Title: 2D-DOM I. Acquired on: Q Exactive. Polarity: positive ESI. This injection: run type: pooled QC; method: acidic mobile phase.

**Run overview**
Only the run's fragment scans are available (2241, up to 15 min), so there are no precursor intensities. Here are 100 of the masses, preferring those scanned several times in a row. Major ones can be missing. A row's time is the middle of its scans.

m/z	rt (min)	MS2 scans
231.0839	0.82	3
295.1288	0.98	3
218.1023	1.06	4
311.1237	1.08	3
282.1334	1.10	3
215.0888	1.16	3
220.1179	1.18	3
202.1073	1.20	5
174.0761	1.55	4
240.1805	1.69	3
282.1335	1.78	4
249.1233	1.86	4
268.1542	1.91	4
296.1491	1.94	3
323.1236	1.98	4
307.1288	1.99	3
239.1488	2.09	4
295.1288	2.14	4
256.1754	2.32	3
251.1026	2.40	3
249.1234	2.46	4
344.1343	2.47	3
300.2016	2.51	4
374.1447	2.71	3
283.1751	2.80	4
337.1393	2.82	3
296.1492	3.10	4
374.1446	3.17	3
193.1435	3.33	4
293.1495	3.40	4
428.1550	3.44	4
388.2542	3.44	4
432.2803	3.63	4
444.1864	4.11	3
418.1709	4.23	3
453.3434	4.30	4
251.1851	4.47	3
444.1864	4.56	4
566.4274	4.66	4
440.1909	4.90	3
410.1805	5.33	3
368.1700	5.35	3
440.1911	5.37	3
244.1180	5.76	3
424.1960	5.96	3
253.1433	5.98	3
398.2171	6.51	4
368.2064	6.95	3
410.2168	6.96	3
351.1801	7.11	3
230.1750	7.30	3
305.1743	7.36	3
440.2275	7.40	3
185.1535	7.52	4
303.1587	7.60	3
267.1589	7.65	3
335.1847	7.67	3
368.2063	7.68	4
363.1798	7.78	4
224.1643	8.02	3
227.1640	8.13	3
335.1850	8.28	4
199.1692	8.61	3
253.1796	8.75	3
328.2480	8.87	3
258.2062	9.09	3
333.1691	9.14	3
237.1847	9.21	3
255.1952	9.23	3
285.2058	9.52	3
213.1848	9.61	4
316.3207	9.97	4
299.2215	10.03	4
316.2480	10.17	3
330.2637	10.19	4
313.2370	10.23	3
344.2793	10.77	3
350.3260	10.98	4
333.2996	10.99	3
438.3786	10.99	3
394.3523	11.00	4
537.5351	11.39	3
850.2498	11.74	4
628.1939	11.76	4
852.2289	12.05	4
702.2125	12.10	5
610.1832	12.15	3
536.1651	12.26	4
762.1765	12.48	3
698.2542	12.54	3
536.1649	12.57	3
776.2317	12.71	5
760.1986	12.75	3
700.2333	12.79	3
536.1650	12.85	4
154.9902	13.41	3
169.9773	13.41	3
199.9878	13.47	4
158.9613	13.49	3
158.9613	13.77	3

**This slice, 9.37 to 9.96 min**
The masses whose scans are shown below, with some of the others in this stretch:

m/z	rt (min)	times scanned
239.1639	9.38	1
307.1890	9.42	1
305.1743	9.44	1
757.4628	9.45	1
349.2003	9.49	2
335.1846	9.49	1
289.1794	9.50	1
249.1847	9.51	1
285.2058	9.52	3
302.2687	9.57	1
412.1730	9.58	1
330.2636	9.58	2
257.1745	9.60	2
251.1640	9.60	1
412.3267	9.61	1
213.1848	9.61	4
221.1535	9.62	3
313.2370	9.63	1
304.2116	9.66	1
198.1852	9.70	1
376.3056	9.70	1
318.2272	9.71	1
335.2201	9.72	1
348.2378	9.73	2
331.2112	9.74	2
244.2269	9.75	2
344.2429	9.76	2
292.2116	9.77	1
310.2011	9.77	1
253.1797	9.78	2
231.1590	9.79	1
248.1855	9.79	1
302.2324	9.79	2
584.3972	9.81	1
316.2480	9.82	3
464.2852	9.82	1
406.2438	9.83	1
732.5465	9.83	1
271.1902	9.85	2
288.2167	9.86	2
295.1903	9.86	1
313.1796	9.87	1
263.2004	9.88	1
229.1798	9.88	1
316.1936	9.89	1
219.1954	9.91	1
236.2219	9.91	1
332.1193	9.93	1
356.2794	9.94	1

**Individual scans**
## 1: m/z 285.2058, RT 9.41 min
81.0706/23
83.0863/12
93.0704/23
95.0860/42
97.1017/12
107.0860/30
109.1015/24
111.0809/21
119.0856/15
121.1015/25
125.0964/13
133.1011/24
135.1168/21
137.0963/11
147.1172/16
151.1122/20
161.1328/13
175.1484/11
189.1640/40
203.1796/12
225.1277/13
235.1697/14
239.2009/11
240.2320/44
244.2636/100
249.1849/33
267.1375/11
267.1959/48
Composition C16H29O4+; not identified further. Estimated probability 1.00.
Assigned peaks: 81.0706 C6H9+ | 83.0863 C6H11+ | 93.0704 C7H9+ | 95.0860 C7H11+ | 97.1017 C7H13+ | 107.0860 C8H11+ | 109.1015 C8H13+ | 111.0809 C7H11O+ | 119.0856 C9H11+ | 121.1015 C9H13+ | 125.0964 C8H13O+ | 133.1011 C10H13+ | 135.1168 C10H15+ | 137.0963 C9H13O+ | 147.1172 C11H15+ | 151.1122 C10H15O+ | 175.1484 C13H19+ | 189.1640 C14H21+ | 203.1796 C15H23+ | 235.1697 C15H23O2+ | 239.2009 C15H27O2+ | 249.1849 C16H25O2+ | 267.1959 C16H27O3+

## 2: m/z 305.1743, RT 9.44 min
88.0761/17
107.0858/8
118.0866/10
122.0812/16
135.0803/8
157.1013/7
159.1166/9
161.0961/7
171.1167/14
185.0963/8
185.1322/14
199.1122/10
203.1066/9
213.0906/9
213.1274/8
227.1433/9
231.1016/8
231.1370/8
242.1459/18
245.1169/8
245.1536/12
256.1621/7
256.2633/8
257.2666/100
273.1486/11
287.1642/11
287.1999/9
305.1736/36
Tentative composition C18H25O4+.

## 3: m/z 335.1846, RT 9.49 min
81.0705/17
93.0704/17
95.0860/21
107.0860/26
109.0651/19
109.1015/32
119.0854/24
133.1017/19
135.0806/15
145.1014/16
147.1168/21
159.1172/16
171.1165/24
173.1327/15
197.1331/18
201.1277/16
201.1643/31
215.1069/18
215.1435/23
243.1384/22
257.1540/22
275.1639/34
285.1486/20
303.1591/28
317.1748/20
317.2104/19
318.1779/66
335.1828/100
Neutral losses: H2O to 317.1748, CH4O to 303.1591, C2H4O2 to 275.1639, C6H10O5 to 173.1327. Small ions: 173.1327 C13H17+, 159.1172 C12H15+, 147.1168 C11H15+, 145.1014 C11H13+, 135.0806 C9H11O+, 133.1017 C10H13+, 119.0854 C9H11+, 109.1015 C8H13+, 109.0651 C7H9O+, 107.0860 C8H11+, 95.0860 C7H11+, 93.0704 C7H9+, 81.0705 C6H9+. No confident formula. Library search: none.

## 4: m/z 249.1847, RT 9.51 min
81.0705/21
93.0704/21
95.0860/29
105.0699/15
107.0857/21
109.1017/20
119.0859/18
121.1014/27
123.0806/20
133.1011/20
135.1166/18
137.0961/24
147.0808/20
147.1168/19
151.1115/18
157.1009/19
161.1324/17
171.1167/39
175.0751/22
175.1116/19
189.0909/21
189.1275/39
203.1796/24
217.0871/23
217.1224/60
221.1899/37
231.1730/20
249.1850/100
Composition C16H25O2+; not identified further. Estimated probability 1.00.
Assigned peaks: 81.0705 C6H9+ | 93.0704 C7H9+ | 95.0860 C7H11+ | 105.0699 C8H9+ | 107.0857 C8H11+ | 109.1017 C8H13+ | 119.0859 C9H11+ | 121.1014 C9H13+ | 123.0806 C8H11O+ | 133.1011 C10H13+ | 135.1166 C10H15+ | 137.0961 C9H13O+ | 147.0808 C10H11O+ | 147.1168 C11H15+ | 151.1115 C10H15O+ | 161.1324 C12H17+ | 171.1167 C13H15+ | 175.1116 C12H15O+ | 189.1275 C13H17O+ | 203.1796 C15H23+ | 221.1899 C15H25O+ | 249.1850 precursor

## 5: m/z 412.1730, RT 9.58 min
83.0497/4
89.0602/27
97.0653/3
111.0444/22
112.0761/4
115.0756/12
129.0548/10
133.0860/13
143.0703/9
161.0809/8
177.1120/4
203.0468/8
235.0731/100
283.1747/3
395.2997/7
Tentative composition C17H31ClNO8+. Estimated probability 0.67.
Assigned peaks: 83.0497 C5H7O+ | 89.0602 C4H9O2+ | 111.0444 C6H7O2+ | 115.0756 C6H11O2+ | 129.0548 C6H9O3+ | 133.0860 C6H13O3+ | 143.0703 C7H11O3+ | 161.0809 C7H13O4+ | 177.1120 C8H17O4+ | 203.0468 C9H12ClO3+ | 235.0731 C10H16ClO4+

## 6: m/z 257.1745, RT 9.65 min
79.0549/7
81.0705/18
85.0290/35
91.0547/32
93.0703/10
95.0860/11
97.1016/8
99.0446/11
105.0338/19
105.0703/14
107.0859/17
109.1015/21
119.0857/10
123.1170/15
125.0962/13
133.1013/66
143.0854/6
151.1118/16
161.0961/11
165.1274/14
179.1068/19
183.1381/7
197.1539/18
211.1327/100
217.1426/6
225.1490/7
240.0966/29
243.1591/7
Ion C14H25O4+, likely [M+H]+ of C14H24O4; structure open. Estimated probability 0.71.
Assigned peaks: 79.0549 C6H7+ | 81.0705 C6H9+ | 85.0290 C4H5O2+ | 91.0547 C7H7+ | 93.0703 C7H9+ | 95.0860 C7H11+ | 97.1016 C7H13+ | 99.0446 C5H7O2+ | 105.0338 C7H5O+ | 105.0703 C8H9+ | 107.0859 C8H11+ | 109.1015 C8H13+ | 119.0857 C9H11+ | 123.1170 C9H15+ | 125.0962 C8H13O+ | 133.1013 C10H13+ | 143.0854 C11H11+ | 151.1118 C10H15O+ | 161.0961 C11H13O+ | 165.1274 C11H17O+ | 179.1068 C11H15O2+ | 183.1381 C11H19O2+ | 197.1539 C12H21O2+ | 211.1327 C12H19O3+ | 225.1490 C13H21O3+ | 243.1591 C13H23O4+

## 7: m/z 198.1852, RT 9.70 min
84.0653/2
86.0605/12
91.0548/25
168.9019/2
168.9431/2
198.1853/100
Ion C12H24NO+, likely [M+H]+ of C12H23NO; structure open. Estimated probability 0.83.
Assigned peaks: 86.0605 C4H8NO+ | 91.0548 C7H7+ | 198.1853 precursor
Candidates for C12H23NO [M+H]+, with the chance of each: 4-(2,2,3-trimethylcyclopentyl)butanamide, CC1CCC(CCCC(N)=O)C1(C)C 0.09 | Azacyclotridecan-2-one, O=C1CCCCCCCCCCCN1 0.04 | something else 0.87

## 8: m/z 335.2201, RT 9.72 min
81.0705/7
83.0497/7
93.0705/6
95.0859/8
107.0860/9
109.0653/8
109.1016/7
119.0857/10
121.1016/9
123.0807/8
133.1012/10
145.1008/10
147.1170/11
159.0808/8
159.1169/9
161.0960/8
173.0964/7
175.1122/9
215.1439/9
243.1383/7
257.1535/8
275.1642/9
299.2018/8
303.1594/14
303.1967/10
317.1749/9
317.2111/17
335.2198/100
Tentative composition C18H32NaO4+. Another ion of the same compound would help confirm this. Estimated probability 0.62.
Assigned peaks: 81.0705 C6H9+ | 83.0497 C5H7O+ | 93.0705 C7H9+ | 95.0859 C7H11+ | 107.0860 C8H11+ | 109.0653 C7H9O+ | 109.1016 C8H13+ | 119.0857 C9H11+ | 121.1016 C9H13+ | 123.0807 C8H11O+ | 133.1012 C10H13+ | 145.1008 C11H13+ | 147.1170 C11H15+ | 159.0808 C11H11O+ | 159.1169 C12H15+ | 161.0960 C11H13O+ | 173.0964 C12H13O+ | 175.1122 C12H15O+ | 215.1439 C15H19O+ | 335.2198 precursor

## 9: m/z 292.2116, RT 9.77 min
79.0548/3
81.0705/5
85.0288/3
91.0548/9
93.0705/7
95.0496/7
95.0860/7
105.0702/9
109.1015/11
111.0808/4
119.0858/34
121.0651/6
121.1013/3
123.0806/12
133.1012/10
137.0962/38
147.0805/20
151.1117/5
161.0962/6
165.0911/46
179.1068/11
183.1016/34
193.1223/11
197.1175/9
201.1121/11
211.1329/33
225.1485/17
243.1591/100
Ion C14H30NO5+, likely [M+NH4]+ of C14H26O5; structure open. Estimated probability 0.85.
Assigned peaks: 81.0705 C6H9+ | 91.0548 C7H7+ | 93.0705 C7H9+ | 95.0496 C6H7O+ | 95.0860 C7H11+ | 105.0702 C8H9+ | 109.1015 C8H13+ | 119.0858 C9H11+ | 121.0651 C8H9O+ | 123.0806 C8H11O+ | 133.1012 C10H13+ | 137.0962 C9H13O+ | 147.0805 C10H11O+ | 151.1117 C10H15O+ | 161.0962 C11H13O+ | 179.1068 C11H15O2+ | 193.1223 C12H17O2+ | 197.1175 C11H17O3+ | 211.1329 C12H19O3+ | 225.1485 C13H21O3+ | 243.1591 C13H23O4+

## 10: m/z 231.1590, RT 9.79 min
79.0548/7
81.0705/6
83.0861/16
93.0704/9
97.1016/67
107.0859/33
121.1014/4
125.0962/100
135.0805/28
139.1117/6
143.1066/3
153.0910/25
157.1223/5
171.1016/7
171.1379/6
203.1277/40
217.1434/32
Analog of Azelaic acid (O=C(O)CCCCCCCC(=O)O); mass difference +42.0470, +C3H6. Ion C12H23O4+, neutral C12H22O4. The link is tentative.
Assigned peaks: 79.0548 C6H7+ | 81.0705 C6H9+ | 83.0861 C6H11+ | 93.0704 C7H9+ | 97.1016 C7H13+ | 107.0859 C8H11+ | 121.1014 C9H13+ | 125.0962 C8H13O+ | 135.0805 C9H11O+ | 143.1066 C8H15O2+ | 153.0910 C9H13O2+ | 171.1016 C9H15O3+

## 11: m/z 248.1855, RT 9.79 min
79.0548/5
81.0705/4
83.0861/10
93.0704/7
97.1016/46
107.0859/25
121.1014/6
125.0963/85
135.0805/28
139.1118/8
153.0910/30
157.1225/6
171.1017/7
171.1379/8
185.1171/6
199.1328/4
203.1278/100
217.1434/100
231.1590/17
Tentatively 9-O-ethyl 1-O-methyl nonanedioate, CCOC(=O)CCCCCCCC(=O)OC or a related isomer (C12H22O4, [M+NH4]+). Estimated probability 0.50. Class: Fatty Acyls.
Assigned peaks: 79.0548 C6H7+ | 83.0861 C6H11+ | 93.0704 C7H9+ | 97.1016 C7H13+ | 107.0859 C8H11+ | 121.1014 C9H13+ | 125.0963 C8H13O+ | 135.0805 C9H11O+ | 139.1118 C9H15O+ | 153.0910 C9H13O2+ | 157.1225 C9H17O2+ | 171.1017 C9H15O3+ | 171.1379 C10H19O2+ | 185.1171 C10H17O3+ | 203.1278 C10H19O4+ | 217.1434 C11H21O4+ | 231.1590 C12H23O4+
Candidates for C12H22O4 [M+NH4]+, with the chance of each: 9-O-ethyl 1-O-methyl nonanedioate, CCOC(=O)CCCCCCCC(=O)OC 0.22 | 10-ethoxy-10-oxodecanoic acid, CCOC(=O)CCCCCCCCC(=O)O 0.05 | something else 0.73

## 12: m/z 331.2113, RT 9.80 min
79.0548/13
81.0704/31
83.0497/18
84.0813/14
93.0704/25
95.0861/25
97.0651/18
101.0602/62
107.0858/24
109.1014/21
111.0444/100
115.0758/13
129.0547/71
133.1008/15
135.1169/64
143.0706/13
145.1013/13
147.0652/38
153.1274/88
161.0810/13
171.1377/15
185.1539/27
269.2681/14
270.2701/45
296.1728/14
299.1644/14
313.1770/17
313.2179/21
Neutral losses: C6H10O4 to 185.1539. Small ions: 161.0810 C7H13O4+, 153.1274 C10H17O+, 143.0706 C7H11O3+, 135.1169 C10H15+, 129.0547 C6H9O3+, 115.0758 C6H11O2+, 111.0444 C6H7O2+, 109.1014 C8H13+, 107.0858 C8H11+, 101.0602 C5H9O2+, 97.0651 C6H9O+, 95.0861 C7H11+, 93.0704 C7H9+, 84.0813 C5H10N+, 83.0497 C5H7O+, 81.0704 C6H9+, 79.0548 C6H7+. No confident formula. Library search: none.

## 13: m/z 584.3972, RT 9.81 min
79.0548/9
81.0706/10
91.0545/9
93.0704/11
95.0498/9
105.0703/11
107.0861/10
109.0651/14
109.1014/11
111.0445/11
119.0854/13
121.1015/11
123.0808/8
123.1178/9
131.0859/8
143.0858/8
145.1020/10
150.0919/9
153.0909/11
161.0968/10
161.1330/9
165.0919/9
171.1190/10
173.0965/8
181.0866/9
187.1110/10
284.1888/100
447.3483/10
Small ions: 165.0919 C10H13O2+, 161.1330 C12H17+, 150.0919 C9H12NO+, 145.1020 C11H13+, 143.0858 C11H11+, 131.0859 C10H11+, 123.0808 C8H11O+, 121.1015 C9H13+, 119.0854 C9H11+, 111.0445 C6H7O2+, 109.1014 C8H13+, 109.0651 C7H9O+, 107.0861 C8H11+, 105.0703 C8H9+, 95.0498 C6H7O+, 93.0704 C7H9+, 91.0545 C7H7+, 81.0706 C6H9+, 79.0548 C6H7+. No confident formula. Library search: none.

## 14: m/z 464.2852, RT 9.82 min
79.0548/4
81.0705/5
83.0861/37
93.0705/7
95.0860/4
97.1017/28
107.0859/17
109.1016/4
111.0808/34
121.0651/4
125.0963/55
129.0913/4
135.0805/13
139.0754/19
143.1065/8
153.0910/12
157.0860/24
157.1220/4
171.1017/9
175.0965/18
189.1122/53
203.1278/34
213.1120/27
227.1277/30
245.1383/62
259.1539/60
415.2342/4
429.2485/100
Ion C22H42NO9+, likely [M+NH4]+ of C22H38O9; structure open. Estimated probability 0.97.
Assigned peaks: 81.0705 C6H9+ | 83.0861 C6H11+ | 93.0705 C7H9+ | 95.0860 C7H11+ | 97.1017 C7H13+ | 107.0859 C8H11+ | 111.0808 C7H11O+ | 125.0963 C8H13O+ | 135.0805 C9H11O+ | 139.0754 C8H11O2+ | 143.1065 C8H15O2+ | 153.0910 C9H13O2+ | 157.0860 C8H13O3+ | 157.1220 C9H17O2+ | 171.1017 C9H15O3+ | 175.0965 C8H15O4+ | 189.1122 C9H17O4+ | 203.1278 C10H19O4+ | 213.1120 C11H17O4+ | 227.1277 C12H19O4+ | 245.1383 C12H21O5+ | 259.1539 C13H23O5+ | 429.2485 C22H37O8+
Candidates for C22H38O9 [M+NH4]+, with the chance of each: COC(=O)CCCCCCCC(=O)OCC(O)COC(=O)CCCCCCCC(=O)O (in silico) 0.05 | COC(=O)CCCCCCCC(=O)OC(CO)COC(=O)CCCCCCCC(=O)O (in silico) 0.04 | COC(=O)CCCCCCCC(=O)OCC(CO)OC(=O)CCCCCCCC(=O)O (in silico) 0.04 | something else 0.87

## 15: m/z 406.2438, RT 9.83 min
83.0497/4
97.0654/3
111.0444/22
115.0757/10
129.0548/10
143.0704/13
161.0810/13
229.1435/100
Ion C19H36NO8+, likely [M+NH4]+ of C19H32O8; structure open. Estimated probability 0.97.
Assigned peaks: 111.0444 C6H7O2+ | 115.0757 C6H11O2+ | 129.0548 C6H9O3+ | 143.0704 C7H11O3+ | 161.0810 C7H13O4+ | 229.1435 C12H21O4+

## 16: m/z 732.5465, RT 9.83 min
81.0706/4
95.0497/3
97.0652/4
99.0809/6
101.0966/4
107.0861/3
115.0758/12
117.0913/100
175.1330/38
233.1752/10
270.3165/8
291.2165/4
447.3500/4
[M+NH4]+ of C36H74O13, probably PPG (12), CC(O)COC(C)COC(C)COC(C)COC(C)COC(C)COC(C)COC(C)COC(C)COC(C)COC(C)COC(C)CO. Estimated probability 0.89. Class: Organooxygen compounds.
Assigned peaks: 81.0706 C6H9+ | 97.0652 C6H9O+ | 99.0809 C6H11O+ | 115.0758 C6H11O2+ | 117.0913 C6H13O2+ | 175.1330 C9H19O3+ | 233.1752 C12H25O4+ | 270.3165 C18H40N+
Candidates for C36H74O13 [M+NH4]+, with the chance of each: PPG (12), CC(O)COC(C)COC(C)COC(C)COC(C)COC(C)COC(C)COC(C)COC(C)COC(C)COC(C)COC(C)CO 0.89 | something else 0.11

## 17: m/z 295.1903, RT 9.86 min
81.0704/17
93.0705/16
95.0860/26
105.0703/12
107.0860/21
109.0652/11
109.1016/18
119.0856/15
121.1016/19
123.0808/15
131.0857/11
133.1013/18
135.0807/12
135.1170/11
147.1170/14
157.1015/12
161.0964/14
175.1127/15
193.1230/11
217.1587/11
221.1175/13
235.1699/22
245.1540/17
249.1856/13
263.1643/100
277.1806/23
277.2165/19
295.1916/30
Composition C17H27O4+; not identified further. Estimated probability 1.00.
Assigned peaks: 81.0704 C6H9+ | 93.0705 C7H9+ | 95.0860 C7H11+ | 105.0703 C8H9+ | 107.0860 C8H11+ | 109.0652 C7H9O+ | 109.1016 C8H13+ | 119.0856 C9H11+ | 121.1016 C9H13+ | 123.0808 C8H11O+ | 131.0857 C10H11+ | 133.1013 C10H13+ | 135.0807 C9H11O+ | 135.1170 C10H15+ | 147.1170 C11H15+ | 157.1015 C12H13+ | 161.0964 C11H13O+ | 175.1127 C12H15O+ | 193.1230 C12H17O2+ | 217.1587 C15H21O+ | 221.1175 C13H17O3+ | 235.1699 C15H23O2+ | 245.1540 C16H21O2+ | 249.1856 C16H25O2+ | 263.1643 C16H23O3+ | 277.1806 C17H25O3+ | 295.1916 precursor

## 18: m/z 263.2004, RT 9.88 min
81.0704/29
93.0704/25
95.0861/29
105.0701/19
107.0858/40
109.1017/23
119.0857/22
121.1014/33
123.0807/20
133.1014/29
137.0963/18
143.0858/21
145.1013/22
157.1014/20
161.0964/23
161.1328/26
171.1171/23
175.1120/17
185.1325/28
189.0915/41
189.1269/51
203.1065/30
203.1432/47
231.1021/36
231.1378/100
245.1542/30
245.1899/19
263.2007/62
Composition C17H27O2+; not identified further. Possibly formed in the source. Estimated probability 1.00.
Assigned peaks: 81.0704 C6H9+ | 93.0704 C7H9+ | 95.0861 C7H11+ | 105.0701 C8H9+ | 107.0858 C8H11+ | 109.1017 C8H13+ | 119.0857 C9H11+ | 121.1014 C9H13+ | 123.0807 C8H11O+ | 133.1014 C10H13+ | 137.0963 C9H13O+ | 143.0858 C11H11+ | 145.1013 C11H13+ | 161.0964 C11H13O+ | 161.1328 C12H17+ | 175.1120 C12H15O+ | 185.1325 C14H17+ | 189.1269 C13H17O+ | 203.1432 C14H19O+ | 245.1899 C17H25O+ | 263.2007 precursor

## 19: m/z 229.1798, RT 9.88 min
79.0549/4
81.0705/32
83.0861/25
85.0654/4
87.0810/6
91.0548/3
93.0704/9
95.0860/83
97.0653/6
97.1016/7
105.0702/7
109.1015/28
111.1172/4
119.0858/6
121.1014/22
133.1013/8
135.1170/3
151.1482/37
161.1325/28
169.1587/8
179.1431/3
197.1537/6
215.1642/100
Ion C13H25O3+, likely [M+H]+ of C13H24O3; structure open. Estimated probability 0.99.
Assigned peaks: 79.0549 C6H7+ | 81.0705 C6H9+ | 83.0861 C6H11+ | 85.0654 C5H9O+ | 87.0810 C5H11O+ | 93.0704 C7H9+ | 95.0860 C7H11+ | 97.0653 C6H9O+ | 97.1016 C7H13+ | 105.0702 C8H9+ | 109.1015 C8H13+ | 119.0858 C9H11+ | 121.1014 C9H13+ | 133.1013 C10H13+ | 151.1482 C11H19+ | 161.1325 C12H17+ | 169.1587 C11H21O+ | 197.1537 C12H21O2+ | 215.1642 C12H23O3+

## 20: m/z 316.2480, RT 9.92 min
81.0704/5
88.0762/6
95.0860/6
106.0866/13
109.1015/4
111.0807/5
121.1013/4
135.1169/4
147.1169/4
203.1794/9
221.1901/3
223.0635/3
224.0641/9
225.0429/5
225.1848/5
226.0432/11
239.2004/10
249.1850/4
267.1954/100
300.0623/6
Ion C17H34NO4+, likely [M+NH4]+ of C17H30O4; structure open. A better scan would help confirm this. Estimated probability 0.71.
Assigned peaks: 81.0704 C6H9+ | 95.0860 C7H11+ | 109.1015 C8H13+ | 111.0807 C7H11O+ | 147.1169 C11H15+ | 203.1794 C15H23+ | 225.1848 C14H25O2+ | 239.2004 C15H27O2+ | 267.1954 C16H27O3+

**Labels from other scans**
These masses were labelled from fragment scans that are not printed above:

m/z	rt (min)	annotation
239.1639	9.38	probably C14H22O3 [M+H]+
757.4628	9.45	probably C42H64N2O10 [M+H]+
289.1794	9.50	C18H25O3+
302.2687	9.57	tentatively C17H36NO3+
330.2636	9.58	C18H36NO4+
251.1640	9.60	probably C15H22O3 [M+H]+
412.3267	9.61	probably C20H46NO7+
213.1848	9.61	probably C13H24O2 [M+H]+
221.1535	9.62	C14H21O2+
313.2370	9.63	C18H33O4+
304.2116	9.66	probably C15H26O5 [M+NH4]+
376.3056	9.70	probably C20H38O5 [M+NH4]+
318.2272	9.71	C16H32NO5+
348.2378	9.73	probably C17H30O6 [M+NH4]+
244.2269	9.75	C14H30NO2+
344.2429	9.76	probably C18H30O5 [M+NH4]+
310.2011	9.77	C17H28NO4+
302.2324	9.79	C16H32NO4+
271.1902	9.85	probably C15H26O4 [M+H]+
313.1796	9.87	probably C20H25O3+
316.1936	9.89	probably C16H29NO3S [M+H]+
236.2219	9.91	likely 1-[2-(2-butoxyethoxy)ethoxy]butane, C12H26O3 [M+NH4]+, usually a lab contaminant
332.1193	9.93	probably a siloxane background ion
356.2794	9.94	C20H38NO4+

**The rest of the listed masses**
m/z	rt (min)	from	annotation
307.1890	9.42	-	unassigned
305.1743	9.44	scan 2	tentatively C18H25O4+
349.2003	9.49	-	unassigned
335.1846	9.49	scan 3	unassigned
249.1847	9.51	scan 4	C16H25O2+
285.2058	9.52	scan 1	C16H29O4+
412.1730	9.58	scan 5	tentatively C17H31ClNO8+
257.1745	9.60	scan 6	probably C14H24O4 [M+H]+
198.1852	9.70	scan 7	probably C12H23NO [M+H]+
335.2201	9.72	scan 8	tentatively C18H32NaO4+
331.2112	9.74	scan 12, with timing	probably [M+H]+ of the molecule that gives 348.2378 (C17H30O6)
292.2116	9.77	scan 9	probably C14H26O5 [M+NH4]+
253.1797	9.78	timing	probably [M+H-H2O]+ of the molecule that gives 271.1902 (C15H26O4)
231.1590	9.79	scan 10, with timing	probably [M+H]+ of the molecule that gives 248.1855 (tentatively 9-O-ethyl 1-O-methyl nonanedioate or an isomer)
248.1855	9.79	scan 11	tentatively 9-O-ethyl 1-O-methyl nonanedioate or an isomer, C12H22O4 [M+NH4]+
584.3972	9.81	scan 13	unassigned
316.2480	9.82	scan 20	probably C17H30O4 [M+NH4]+
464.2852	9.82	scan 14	probably C22H38O9 [M+NH4]+
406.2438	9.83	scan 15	probably C19H32O8 [M+NH4]+
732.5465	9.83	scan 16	likely PPG (12), C36H74O13 [M+NH4]+, usually a lab contaminant
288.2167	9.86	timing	probably [M+NH4]+ of the molecule that gives 271.1902 (C15H26O4)
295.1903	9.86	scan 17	C17H27O4+
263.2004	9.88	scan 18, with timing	probably [M+H-2H2O]+ of the molecule that gives 316.2480 (C17H30O4)
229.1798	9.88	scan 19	probably C13H24O3 [M+H]+
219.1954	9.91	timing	probably [M+H]+ of the molecule that gives 236.2219 (likely 1-[2-(2-butoxyethoxy)ethoxy]butane), usually a lab contaminant

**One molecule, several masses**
- At 9.73 min, 2 masses probably come from one molecule, C17H30O6: 348.2378 [M+NH4]+ and 331.2112 [M+H]+.
- At 9.79 min, 2 masses probably come from one molecule, tentatively 9-O-ethyl 1-O-methyl nonanedioate or an isomer (C12H22O4): 248.1855 [M+NH4]+ and 231.1590 [M+H]+.
- At 9.82 min, 2 masses probably come from one molecule, C17H30O4: 316.2480 [M+NH4]+ and 263.2004 [M+H-2H2O]+.
- At 9.85 min, 3 masses probably come from one molecule, C15H26O4: 271.1902 [M+H]+, 288.2167 [M+NH4]+ and 253.1797 [M+H-H2O]+.
- At 9.91 min, 2 masses probably come from one molecule, likely 1-[2-(2-butoxyethoxy)ethoxy]butane (C12H26O3), usually a lab contaminant: 236.2219 [M+NH4]+ and 219.1954 [M+H]+.